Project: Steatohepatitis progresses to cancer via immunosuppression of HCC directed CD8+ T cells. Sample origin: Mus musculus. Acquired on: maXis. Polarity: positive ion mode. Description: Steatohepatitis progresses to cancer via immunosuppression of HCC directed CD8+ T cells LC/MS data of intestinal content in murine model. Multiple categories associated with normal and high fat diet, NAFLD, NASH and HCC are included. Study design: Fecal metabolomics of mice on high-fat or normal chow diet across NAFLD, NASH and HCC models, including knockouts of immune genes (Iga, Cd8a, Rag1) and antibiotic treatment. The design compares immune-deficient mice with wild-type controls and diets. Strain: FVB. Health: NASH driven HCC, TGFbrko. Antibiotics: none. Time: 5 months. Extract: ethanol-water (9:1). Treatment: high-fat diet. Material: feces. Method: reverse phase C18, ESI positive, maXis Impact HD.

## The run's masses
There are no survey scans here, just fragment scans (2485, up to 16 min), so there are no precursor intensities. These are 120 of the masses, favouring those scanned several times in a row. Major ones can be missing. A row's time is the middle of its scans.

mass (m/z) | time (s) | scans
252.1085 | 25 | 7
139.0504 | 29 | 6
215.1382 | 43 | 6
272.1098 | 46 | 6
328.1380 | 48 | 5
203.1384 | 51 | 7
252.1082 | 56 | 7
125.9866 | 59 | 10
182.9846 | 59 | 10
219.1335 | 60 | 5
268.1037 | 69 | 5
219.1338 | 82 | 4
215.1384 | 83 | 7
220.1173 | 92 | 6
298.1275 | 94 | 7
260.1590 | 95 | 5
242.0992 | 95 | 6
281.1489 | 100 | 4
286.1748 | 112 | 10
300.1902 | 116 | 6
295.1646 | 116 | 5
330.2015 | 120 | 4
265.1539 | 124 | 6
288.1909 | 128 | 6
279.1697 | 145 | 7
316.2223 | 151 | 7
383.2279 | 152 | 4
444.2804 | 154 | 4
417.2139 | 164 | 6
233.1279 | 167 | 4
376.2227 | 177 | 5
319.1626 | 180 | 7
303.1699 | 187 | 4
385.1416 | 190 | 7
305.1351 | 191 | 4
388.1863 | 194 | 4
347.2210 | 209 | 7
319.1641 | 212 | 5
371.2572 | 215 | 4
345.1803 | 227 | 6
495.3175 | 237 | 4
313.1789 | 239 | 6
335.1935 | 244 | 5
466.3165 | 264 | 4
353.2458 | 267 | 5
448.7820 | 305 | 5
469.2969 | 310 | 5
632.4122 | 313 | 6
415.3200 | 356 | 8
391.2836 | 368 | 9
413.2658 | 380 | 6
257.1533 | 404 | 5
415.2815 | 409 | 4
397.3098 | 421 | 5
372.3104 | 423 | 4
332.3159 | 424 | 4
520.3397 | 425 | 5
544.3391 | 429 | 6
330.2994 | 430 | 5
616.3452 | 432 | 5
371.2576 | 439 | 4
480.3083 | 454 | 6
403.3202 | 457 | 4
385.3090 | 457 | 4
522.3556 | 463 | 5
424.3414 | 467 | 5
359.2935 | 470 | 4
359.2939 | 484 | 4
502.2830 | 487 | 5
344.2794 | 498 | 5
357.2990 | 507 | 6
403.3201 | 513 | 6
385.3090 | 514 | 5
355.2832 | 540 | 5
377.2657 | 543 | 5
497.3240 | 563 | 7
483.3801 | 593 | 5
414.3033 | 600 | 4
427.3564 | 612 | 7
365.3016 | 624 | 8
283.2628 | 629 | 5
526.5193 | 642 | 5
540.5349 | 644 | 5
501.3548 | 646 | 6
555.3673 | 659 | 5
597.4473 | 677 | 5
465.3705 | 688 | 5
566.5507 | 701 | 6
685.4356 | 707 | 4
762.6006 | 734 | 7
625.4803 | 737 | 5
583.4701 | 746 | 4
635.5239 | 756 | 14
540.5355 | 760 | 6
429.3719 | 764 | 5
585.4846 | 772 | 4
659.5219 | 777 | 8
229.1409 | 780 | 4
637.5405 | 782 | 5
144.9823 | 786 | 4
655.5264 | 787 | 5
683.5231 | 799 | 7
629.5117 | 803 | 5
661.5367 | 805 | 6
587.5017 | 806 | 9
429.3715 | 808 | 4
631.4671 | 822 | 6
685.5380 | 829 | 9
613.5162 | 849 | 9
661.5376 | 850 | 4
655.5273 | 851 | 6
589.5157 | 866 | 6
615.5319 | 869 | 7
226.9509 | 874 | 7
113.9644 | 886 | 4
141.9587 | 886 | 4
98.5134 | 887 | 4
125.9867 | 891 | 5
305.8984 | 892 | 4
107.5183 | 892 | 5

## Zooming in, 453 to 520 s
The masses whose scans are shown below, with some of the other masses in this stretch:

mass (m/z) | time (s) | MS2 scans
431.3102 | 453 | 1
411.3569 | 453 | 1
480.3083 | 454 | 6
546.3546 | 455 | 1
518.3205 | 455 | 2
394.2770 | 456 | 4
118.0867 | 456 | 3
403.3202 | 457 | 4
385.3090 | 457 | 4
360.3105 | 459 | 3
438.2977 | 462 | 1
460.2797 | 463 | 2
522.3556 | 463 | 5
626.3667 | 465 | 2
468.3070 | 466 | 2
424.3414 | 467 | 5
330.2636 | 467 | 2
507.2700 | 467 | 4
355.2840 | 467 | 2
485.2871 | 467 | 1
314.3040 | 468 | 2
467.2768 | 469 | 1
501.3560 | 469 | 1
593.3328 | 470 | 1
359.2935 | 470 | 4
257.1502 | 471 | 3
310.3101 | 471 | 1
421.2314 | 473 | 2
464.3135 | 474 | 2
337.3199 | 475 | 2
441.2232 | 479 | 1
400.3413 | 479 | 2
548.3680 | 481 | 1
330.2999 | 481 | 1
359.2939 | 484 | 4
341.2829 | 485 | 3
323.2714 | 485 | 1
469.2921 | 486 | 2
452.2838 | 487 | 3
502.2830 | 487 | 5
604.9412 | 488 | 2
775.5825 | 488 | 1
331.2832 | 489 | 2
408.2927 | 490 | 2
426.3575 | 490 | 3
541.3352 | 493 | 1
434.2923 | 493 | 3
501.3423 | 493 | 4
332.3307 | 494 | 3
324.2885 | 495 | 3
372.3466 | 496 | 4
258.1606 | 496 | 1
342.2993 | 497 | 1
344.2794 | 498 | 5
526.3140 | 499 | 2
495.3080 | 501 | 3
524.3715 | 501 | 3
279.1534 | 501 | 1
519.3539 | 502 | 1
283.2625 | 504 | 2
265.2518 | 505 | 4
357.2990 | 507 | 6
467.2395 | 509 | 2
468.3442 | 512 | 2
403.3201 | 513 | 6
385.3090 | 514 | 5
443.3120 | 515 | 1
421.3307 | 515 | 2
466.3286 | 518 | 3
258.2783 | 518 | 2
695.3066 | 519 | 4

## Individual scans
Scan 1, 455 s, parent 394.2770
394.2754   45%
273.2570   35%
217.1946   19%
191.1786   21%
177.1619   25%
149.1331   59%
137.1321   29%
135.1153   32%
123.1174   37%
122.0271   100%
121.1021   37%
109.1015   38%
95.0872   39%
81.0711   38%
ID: Ion C23H40NO2S+, likely [M+H]+ of C23H39NO2S; structure open. Confidence 0.99. Class: Prenol lipids.
Structure candidates for C23H39NO2S [M+H]+, most likely first:
S-geranylgeranyl-cysteine, CC(C)=CCCC(C)=CCCC(C)=CCCC(C)=CCSCC(N)C(=O)O: 45%
CC(C)=CCCC(C)=CCC(C=C(C)CCC=C(C)C)SCC(N)C(=O)O: 6%
CC(C)=CCCC(C)=CCCC(C)=CCCC(C)=CCNC(CS)C(=O)O: 6%
not listed: 43%
Peak assignments:
m/z 109.1015 C8H13+
m/z 121.1021 C9H13+
m/z 122.0271 C3H8NO2S+
m/z 123.1174 C9H15+
m/z 137.1321 C10H17+
m/z 149.1331 C11H17+
m/z 217.1946 C16H25+ (loss of C7H15NO2S)
m/z 273.2570 C20H33+ (loss of C3H7NO2S)
m/z 394.2754 C23H40NO2S+ (precursor)

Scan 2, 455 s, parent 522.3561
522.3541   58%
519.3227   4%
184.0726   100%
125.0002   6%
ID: The ion is C26H53NO7P+. Confidence 1.00. Class: Glycerophospholipids.
Peak assignments:
m/z 125.0002 C2H6O4P+
m/z 184.0726 C5H15NO4P+
m/z 522.3541 C26H53NO7P+ (precursor)

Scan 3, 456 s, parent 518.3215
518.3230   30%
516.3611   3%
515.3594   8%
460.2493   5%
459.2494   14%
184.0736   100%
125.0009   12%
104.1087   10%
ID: The ion is C24H50NNaO7P+. Confidence 1.00. Class: Glycerophospholipids.
Peak assignments:
m/z 459.2494 C21H41NaO7P+ (loss of C3H9N)
m/z 518.3230 C24H50NNaO7P+ (precursor)

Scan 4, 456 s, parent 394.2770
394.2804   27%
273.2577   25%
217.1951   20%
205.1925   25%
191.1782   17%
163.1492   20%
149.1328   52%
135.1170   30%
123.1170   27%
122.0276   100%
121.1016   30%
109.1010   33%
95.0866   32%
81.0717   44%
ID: [M+H]+ of C23H39NO2S; best candidate, uncertain: S-geranylgeranyl-cysteine, CC(C)=CCCC(C)=CCCC(C)=CCCC(C)=CCSCC(N)C(=O)O. Confidence 0.56. Class: Prenol lipids.
Structure candidates for C23H39NO2S [M+H]+, most likely first:
S-geranylgeranyl-cysteine, CC(C)=CCCC(C)=CCCC(C)=CCCC(C)=CCSCC(N)C(=O)O: 56%
CC(C)=CCCC(C)=CCC(C=C(C)CCC=C(C)C)SCC(N)C(=O)O: 6%
CC(C)=CCCC(C)=CCCC(C)=CCCC(C)=CCNC(CS)C(=O)O: 5%
CC(C)=CCCC(C)=CCCC(C)=CCCC(C)=CCOC(=O)C(N)CS: 3%
not listed: 30%
Peak assignments:
m/z 95.0866 C7H11+
m/z 109.1010 C8H13+
m/z 121.1016 C9H13+
m/z 122.0276 C3H8NO2S+
m/z 123.1170 C9H15+
m/z 135.1170 C10H15+
m/z 149.1328 C11H17+
m/z 163.1492 C12H19+
m/z 217.1951 C16H25+ (loss of C7H15NO2S)
m/z 273.2577 C20H33+ (loss of C3H7NO2S)
m/z 394.2804 C23H40NO2S+ (precursor)

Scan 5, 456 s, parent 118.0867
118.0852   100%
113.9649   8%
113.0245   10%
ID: The ion is C5H12NO2+. A better scan would help confirm this.

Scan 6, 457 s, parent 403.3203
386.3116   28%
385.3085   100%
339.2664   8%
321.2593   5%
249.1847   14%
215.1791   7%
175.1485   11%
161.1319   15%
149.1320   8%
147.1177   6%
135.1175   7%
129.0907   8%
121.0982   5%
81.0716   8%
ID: The ion is C26H43O3+. A better scan would help confirm this.

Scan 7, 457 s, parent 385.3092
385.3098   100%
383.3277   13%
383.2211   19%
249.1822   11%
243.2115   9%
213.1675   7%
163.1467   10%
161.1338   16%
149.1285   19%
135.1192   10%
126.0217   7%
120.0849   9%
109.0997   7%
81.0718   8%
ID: The ion is C26H41O2+. A better scan would help confirm this.

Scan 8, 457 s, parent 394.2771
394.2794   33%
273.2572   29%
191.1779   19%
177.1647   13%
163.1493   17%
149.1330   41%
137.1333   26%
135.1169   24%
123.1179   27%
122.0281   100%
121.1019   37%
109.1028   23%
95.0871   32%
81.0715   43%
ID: Ion C23H40NO2S+, likely [M+H]+ of C23H39NO2S; structure open. Confidence 0.93. Class: Prenol lipids. A better scan would help confirm this.
Structure candidates for C23H39NO2S [M+H]+, most likely first:
S-geranylgeranyl-cysteine, CC(C)=CCCC(C)=CCCC(C)=CCCC(C)=CCSCC(N)C(=O)O: 9%
CC(C)=CCCC(C)=CCCC(C)=CCCC(C)=CCNC(CS)C(=O)O: 5%
not listed: 86%
Peak assignments:
m/z 121.1019 C9H13+
m/z 122.0281 C3H8NO2S+
m/z 123.1179 C9H15+
m/z 135.1169 C10H15+
m/z 137.1333 C10H17+
m/z 149.1330 C11H17+
m/z 177.1647 C13H21+
m/z 273.2572 C20H33+ (loss of C3H7NO2S)
m/z 394.2794 C23H40NO2S+ (precursor)

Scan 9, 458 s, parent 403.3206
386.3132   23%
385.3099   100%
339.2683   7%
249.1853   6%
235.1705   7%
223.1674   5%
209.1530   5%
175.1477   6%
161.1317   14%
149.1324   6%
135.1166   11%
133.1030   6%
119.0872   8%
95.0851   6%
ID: [M+H-H2O]+ of C26H44O4; a weak lead is CCOC(=O)CCC(C)C1CCC2C3CC(O)C4CC(O)CCC4(C)C3CCC12C or something close to it. Confidence 0.52. Class: Steroids and steroid derivatives.
Structure candidates, most likely first:
CCOC(=O)CCC(C)C1CCC2C3CC(O)C4CC(O)CCC4(C)C3CCC12C as [M+H-H2O]+: 28%
CCOC(=O)CCC(C)C1CCC2C3CC=C4CC(O)CCC4(C)C3CCC12C as [M+H]+: 16%
CCOC(=O)CCC(C)C1CCC2C3C(O)CC4CC(O)CCC4(C)C3CCC12C as [M+H-H2O]+: 12%
CCOC(=O)CCC(C)C1CCC2C3CCC4CC(O)CCC4(C)C3CC(O)C12C as [M+H-H2O]+: 6%
not listed: 38%
Peak assignments:
m/z 95.0851 C7H11+
m/z 135.1166 C10H15+
m/z 149.1324 C11H17+
m/z 161.1317 C12H17+
m/z 175.1477 C13H19+
m/z 209.1530 C13H21O2+ (loss of C13H22O)
m/z 235.1705 C15H23O2+ (loss of C11H20O)
m/z 249.1853 C16H25O2+ (loss of C10H18O)
m/z 339.2683 C24H35O+
m/z 385.3099 C26H41O2+ (loss of H2O)

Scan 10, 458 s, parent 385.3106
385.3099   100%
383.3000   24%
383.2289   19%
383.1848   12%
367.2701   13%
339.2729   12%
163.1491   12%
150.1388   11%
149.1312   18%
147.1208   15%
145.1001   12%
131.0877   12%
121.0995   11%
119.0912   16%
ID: Best ion formula, uncertain: C26H41O2+. A better scan would help confirm this.

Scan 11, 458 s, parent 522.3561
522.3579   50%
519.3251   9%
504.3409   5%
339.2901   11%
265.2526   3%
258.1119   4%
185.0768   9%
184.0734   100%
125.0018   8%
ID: The ion is C26H53NO7P+. A better scan would help confirm this. Confidence 0.98.
Peak assignments:
m/z 184.0734 C5H15NO4P+
m/z 339.2901 C21H39O3+ (loss of C5H14NO4P)
m/z 522.3579 C26H53NO7P+ (precursor)

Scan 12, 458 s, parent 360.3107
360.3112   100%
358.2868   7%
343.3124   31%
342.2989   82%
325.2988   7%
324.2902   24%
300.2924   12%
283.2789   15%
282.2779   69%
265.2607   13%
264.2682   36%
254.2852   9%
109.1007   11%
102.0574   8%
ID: The ion is C20H42NO4+. A better scan would help confirm this.

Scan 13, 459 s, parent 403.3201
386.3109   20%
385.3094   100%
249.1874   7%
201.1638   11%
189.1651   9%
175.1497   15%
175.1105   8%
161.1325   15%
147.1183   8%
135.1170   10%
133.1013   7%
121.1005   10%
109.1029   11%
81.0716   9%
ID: The ion is C26H43O3+. A better scan would help confirm this. Confidence 0.97.
Peak assignments:
m/z 121.1005 C9H13+
m/z 133.1013 C10H13+
m/z 135.1170 C10H15+
m/z 161.1325 C12H17+
m/z 201.1638 C15H21+
m/z 385.3094 C26H41O2+ (loss of H2O)

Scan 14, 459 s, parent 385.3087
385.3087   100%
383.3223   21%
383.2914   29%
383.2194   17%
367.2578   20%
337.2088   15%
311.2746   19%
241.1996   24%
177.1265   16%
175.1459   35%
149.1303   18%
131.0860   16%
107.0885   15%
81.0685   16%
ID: Best ion formula, uncertain: C26H41O2+. A better scan would help confirm this. Some main peaks are unassigned, so the spectrum may be mixed.

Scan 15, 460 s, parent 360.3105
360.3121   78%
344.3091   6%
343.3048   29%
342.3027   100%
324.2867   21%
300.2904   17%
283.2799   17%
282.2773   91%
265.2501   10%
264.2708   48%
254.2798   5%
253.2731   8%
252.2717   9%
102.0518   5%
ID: The ion is C20H42NO4+. A better scan would help confirm this.

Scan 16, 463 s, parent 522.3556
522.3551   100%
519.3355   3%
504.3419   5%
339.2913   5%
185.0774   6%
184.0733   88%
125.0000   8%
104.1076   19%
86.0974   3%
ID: lysophosphatidylcholine; LPC 18:1; C26H52NO7P; [M+H]+.
Peak assignments:
m/z 104.1076 C5H14NO+
m/z 125.0000 C2H6O4P+
m/z 184.0733 C5H15NO4P+
m/z 339.2913 C21H39O3+ (loss of C5H14NO4P)
m/z 522.3551 C26H53NO7P+ (precursor)

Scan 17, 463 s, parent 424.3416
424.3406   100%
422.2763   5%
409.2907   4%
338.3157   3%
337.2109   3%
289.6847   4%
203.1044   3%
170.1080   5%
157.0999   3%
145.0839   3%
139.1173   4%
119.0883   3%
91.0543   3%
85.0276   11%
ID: Best ion formula, uncertain: C25H46NO4+.

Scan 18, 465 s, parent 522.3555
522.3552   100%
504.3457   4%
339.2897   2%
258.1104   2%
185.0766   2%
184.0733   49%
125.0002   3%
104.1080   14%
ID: Lipid: LPC 18:1 (C26H52NO7P, [M+H]+).
Peak assignments:
m/z 104.1080 C5H14NO+
m/z 125.0002 C2H6O4P+
m/z 184.0733 C5H15NO4P+
m/z 504.3457 C26H51NO6P+ (loss of H2O)
m/z 522.3552 C26H53NO7P+ (precursor)

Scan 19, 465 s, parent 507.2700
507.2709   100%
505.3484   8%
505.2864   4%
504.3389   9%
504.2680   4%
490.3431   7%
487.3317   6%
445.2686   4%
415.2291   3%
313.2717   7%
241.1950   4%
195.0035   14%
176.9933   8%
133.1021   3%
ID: Best ion formula, uncertain: C22H45NaO9P+. A better scan would help confirm this.

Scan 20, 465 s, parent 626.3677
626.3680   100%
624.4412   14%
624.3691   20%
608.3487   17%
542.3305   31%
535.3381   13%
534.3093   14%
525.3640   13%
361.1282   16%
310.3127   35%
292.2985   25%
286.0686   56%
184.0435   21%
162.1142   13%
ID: No confident formula. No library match.

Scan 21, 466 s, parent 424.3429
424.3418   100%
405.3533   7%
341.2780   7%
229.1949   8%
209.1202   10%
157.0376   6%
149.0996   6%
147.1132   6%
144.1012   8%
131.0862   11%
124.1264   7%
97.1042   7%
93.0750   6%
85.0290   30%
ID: Best ion formula, uncertain: C25H46NO4+. A better scan would help confirm this.

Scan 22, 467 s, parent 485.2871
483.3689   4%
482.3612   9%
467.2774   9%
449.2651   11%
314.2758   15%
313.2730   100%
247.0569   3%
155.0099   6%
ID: Lipid LPG 16:0 (C22H45O9P, [M+H]+); chains and positions are not fixed. Confidence 0.91.
Peak assignments:
m/z 155.0099 C3H8O5P+
m/z 313.2730 C19H37O3+ (loss of C3H9O6P)
m/z 449.2651 C22H42O7P+ (loss of 2 H2O)
m/z 467.2774 C22H44O8P+ (loss of H2O)

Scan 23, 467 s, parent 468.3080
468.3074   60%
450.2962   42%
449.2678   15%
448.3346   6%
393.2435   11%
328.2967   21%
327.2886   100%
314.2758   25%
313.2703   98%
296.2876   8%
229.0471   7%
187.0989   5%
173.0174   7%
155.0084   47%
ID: [M+H]+ of LPE 17:0, C22H46NO7P (rule-based lipid annotation).
Peak assignments:
m/z 229.0471 C6H14O7P+
m/z 327.2886 C20H39O3+ (loss of C2H8NO4P)
m/z 468.3074 C22H47NO7P+ (precursor)

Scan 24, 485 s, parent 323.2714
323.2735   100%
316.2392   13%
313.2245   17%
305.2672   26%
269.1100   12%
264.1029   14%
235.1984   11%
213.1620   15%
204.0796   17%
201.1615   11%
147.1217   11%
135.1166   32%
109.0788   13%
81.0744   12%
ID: Small ions: 135.1166 C10H15+. No confident formula. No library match.

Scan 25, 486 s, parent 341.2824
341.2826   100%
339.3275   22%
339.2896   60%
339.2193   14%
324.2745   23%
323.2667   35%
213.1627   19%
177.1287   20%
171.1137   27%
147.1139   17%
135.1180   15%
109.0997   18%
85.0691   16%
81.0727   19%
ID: The ion is C24H37O+. A better scan would help confirm this. Some main peaks are unassigned, so the spectrum may be mixed.

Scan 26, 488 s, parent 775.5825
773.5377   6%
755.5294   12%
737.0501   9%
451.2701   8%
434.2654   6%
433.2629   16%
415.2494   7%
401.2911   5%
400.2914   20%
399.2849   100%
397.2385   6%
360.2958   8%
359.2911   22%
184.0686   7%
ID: The ion is C48H80NaO6+.

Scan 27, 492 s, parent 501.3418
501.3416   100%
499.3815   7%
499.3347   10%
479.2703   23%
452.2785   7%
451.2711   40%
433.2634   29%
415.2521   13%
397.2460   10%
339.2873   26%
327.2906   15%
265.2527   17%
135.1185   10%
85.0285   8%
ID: Best ion formula, uncertain: C27H49O8+. A better scan would help confirm this.

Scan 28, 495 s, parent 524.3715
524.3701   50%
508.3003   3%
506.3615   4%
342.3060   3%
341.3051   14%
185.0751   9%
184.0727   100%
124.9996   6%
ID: The ion is C26H55NO7P+. Confidence 1.00. Class: Glycerophospholipids.
Peak assignments:
m/z 124.9996 C2H6O4P+
m/z 184.0727 C5H15NO4P+
m/z 341.3051 C21H41O3+ (loss of C5H14NO4P)
m/z 506.3615 C26H53NO6P+ (loss of H2O)
m/z 524.3701 C26H55NO7P+ (precursor)

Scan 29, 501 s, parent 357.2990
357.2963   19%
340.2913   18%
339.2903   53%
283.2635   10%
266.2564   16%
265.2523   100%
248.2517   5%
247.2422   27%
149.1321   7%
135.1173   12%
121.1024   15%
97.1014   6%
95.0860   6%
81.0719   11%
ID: Tentative: MG 18:1 (C21H40O4, [M+H]+). (monoacylglycerol).
Peak assignments:
m/z 95.0860 C7H11+
m/z 97.1014 C7H13+
m/z 135.1173 C10H15+
m/z 149.1321 C11H17+
m/z 247.2422 C18H31+
m/z 265.2523 C18H33O+ (loss of C3H8O3)
m/z 283.2635 C18H35O2+ (loss of C3H6O2)
m/z 339.2903 C21H39O3+ (loss of H2O)
m/z 357.2963 C21H41O4+ (precursor)

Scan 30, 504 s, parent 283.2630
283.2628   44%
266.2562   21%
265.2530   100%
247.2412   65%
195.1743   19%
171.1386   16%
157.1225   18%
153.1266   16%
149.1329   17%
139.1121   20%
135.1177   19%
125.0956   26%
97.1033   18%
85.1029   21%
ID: The ion is C18H35O2+. Confidence 1.00.
Peak assignments:
m/z 125.0956 C8H13O+ (loss of C10H22O)
m/z 135.1177 C10H15+
m/z 139.1121 C9H15O+ (loss of C9H20O)
m/z 149.1329 C11H17+
m/z 157.1225 C9H17O2+ (loss of C9H18)
m/z 171.1386 C10H19O2+ (loss of C8H16)
m/z 195.1743 C13H23O+ (loss of C5H12O)
m/z 247.2412 C18H31+ (loss of 2 H2O)
m/z 265.2530 C18H33O+ (loss of H2O)
m/z 283.2628 C18H35O2+ (precursor)

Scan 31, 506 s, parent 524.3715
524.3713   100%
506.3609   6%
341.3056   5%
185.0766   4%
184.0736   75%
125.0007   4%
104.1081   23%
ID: LPC 18:0, C26H54NO7P, [M+H]+; lysophosphatidylcholine by its class-specific fragments.
Peak assignments:
m/z 104.1081 C5H14NO+
m/z 125.0007 C2H6O4P+
m/z 184.0736 C5H15NO4P+
m/z 341.3056 C21H41O3+ (loss of C5H14NO4P)
m/z 506.3609 C26H53NO6P+ (loss of H2O)
m/z 524.3713 C26H55NO7P+ (precursor)

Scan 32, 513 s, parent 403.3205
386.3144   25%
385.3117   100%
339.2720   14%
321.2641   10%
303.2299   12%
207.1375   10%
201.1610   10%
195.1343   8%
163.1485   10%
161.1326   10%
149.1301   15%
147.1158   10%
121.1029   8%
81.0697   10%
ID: The ion is C26H43O3+. Confidence 1.00. Class: Steroids and steroid derivatives.
Peak assignments:
m/z 81.0697 C6H9+
m/z 161.1326 C12H17+
m/z 163.1485 C12H19+
m/z 207.1375 C13H19O2+ (loss of C13H24O)
m/z 385.3117 C26H41O2+ (loss of H2O)

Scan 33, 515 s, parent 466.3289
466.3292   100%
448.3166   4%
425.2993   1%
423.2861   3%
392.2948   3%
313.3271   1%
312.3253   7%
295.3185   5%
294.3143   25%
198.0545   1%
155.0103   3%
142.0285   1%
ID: C23H48NO6P, seen as [M+H]+: LPE O-18:1. Belongs to ether lysophosphatidylethanolamine.
Peak assignments:
m/z 155.0103 C3H8O5P+
m/z 312.3253 C20H42NO+ (loss of C3H7O5P)
m/z 466.3292 C23H49NO6P+ (precursor)

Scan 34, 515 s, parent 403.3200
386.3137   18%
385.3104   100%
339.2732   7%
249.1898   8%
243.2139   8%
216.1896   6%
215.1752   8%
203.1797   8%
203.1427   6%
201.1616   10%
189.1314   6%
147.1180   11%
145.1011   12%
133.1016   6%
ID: The ion is C26H43O3+. Confidence 1.00. Class: Steroids and steroid derivatives.
Peak assignments:
m/z 133.1016 C10H13+
m/z 145.1011 C11H13+
m/z 147.1180 C11H15+
m/z 203.1427 C14H19O+
m/z 203.1797 C15H23+
m/z 385.3104 C26H41O2+ (loss of H2O)

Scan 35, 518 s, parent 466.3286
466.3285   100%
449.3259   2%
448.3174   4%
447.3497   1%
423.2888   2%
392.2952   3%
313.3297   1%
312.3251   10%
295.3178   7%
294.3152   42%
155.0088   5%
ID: Ion C23H49NO6P+, likely [M+H]+ of C23H48NO6P; structure open. Confidence 0.95. Class: Glycerophospholipids.
Structure candidates for C23H48NO6P [M+H]+, most likely first:
CCCCCCCCC=CCCCCCCCCNCCOP(=O)(O)OCC(O)CO (in silico): 9%
not listed: 91%
Peak assignments:
m/z 294.3152 C20H40N+ (loss of C3H9O6P)
m/z 312.3251 C20H42NO+ (loss of C3H7O5P)
m/z 448.3174 C23H47NO5P+ (loss of H2O)
m/z 466.3285 C23H49NO6P+ (precursor)

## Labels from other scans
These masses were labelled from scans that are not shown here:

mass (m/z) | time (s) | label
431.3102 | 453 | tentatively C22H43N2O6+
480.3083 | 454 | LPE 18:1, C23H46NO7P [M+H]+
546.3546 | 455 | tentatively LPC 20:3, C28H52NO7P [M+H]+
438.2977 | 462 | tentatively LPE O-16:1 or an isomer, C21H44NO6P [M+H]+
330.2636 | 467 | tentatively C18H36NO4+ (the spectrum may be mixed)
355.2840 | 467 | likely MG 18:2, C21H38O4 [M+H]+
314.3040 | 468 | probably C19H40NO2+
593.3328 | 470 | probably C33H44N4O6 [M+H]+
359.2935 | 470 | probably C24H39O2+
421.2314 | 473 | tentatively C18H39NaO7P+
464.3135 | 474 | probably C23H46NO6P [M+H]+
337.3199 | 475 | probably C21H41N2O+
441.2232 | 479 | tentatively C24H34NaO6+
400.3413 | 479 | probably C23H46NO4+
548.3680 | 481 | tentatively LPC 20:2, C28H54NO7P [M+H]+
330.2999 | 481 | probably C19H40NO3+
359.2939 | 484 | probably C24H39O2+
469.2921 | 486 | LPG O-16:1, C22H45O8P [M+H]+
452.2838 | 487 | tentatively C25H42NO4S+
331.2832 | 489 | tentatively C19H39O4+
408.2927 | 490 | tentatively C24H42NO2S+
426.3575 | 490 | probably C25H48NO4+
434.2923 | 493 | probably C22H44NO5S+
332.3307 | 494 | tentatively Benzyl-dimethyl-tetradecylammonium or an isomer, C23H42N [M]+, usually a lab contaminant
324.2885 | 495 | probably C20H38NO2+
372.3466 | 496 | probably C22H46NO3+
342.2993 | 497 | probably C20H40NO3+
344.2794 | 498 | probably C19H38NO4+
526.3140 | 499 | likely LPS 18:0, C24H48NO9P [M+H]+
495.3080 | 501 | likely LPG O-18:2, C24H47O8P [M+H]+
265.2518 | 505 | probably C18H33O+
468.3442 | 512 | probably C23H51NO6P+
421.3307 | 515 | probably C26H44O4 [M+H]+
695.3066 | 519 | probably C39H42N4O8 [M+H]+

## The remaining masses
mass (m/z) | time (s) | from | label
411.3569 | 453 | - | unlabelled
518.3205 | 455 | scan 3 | C24H50NNaO7P+
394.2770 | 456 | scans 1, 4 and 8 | tentatively S-geranylgeranyl-cysteine, C23H39NO2S [M+H]+
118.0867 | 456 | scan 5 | probably C5H12NO2+
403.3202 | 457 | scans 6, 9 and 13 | tentatively CCOC(=O)CCC(C)C1CCC2C3CC(O)C4CC(O)CCC4(C)C3CCC12C or an isomer, C26H44O4 [M+H-H2O]+
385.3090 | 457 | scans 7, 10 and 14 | probably C26H41O2+
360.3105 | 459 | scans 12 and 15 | probably C20H42NO4+
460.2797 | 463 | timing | probably [M+Na]+ of the molecule that gives 438.2977 (tentatively LPE O-16:1 or an isomer)
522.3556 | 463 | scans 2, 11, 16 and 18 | LPC 18:1, C26H52NO7P [M+H]+
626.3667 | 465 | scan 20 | unlabelled
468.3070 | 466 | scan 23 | LPE 17:0, C22H46NO7P [M+H]+
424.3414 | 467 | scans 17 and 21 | tentatively C25H46NO4+
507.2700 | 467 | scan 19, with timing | probably [M+Na]+ of the molecule that gives 485.2871 (LPG 16:0)
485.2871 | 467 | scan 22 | LPG 16:0, C22H45O9P [M+H]+
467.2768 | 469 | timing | probably [M+H-H2O]+ of the molecule that gives 485.2871 (LPG 16:0)
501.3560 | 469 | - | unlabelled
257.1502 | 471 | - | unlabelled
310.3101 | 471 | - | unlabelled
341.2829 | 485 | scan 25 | probably C24H37O+ (the spectrum may be mixed)
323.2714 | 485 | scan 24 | unlabelled
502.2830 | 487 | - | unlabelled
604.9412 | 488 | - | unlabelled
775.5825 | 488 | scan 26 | probably C48H80NaO6+
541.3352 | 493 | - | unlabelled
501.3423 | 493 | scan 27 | tentatively C27H49O8+
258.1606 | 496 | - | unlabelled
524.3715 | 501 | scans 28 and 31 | LPC 18:0, C26H54NO7P [M+H]+
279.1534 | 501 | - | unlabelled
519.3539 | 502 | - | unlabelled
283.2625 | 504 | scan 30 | C18H35O2+
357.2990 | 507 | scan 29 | tentatively MG 18:1 or an isomer, C21H40O4 [M+H]+
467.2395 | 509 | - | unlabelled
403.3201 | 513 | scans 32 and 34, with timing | probably [M+H-H2O]+ of the molecule that gives 421.3307 (C26H44O4)
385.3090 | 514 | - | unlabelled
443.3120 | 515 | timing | probably [M+Na]+ of the molecule that gives 421.3307 (C26H44O4)
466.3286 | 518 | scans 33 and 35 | putatively LPE O-18:1, C23H48NO6P [M+H]+
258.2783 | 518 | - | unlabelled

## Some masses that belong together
- At 462 s, 2 masses probably come from one molecule, tentatively LPE O-16:1 or an isomer (C21H44NO6P): 438.2977 [M+H]+ and 460.2797 [M+Na]+.
- At 467 s, 3 masses probably come from one molecule, LPG 16:0 (C22H45O9P): 485.2871 [M+H]+, 507.2700 [M+Na]+ and 467.2768 [M+H-H2O]+.
- At 515 s, 3 masses probably come from one molecule, C26H44O4: 421.3307 [M+H]+, 443.3120 [M+Na]+ and 403.3201 [M+H-H2O]+.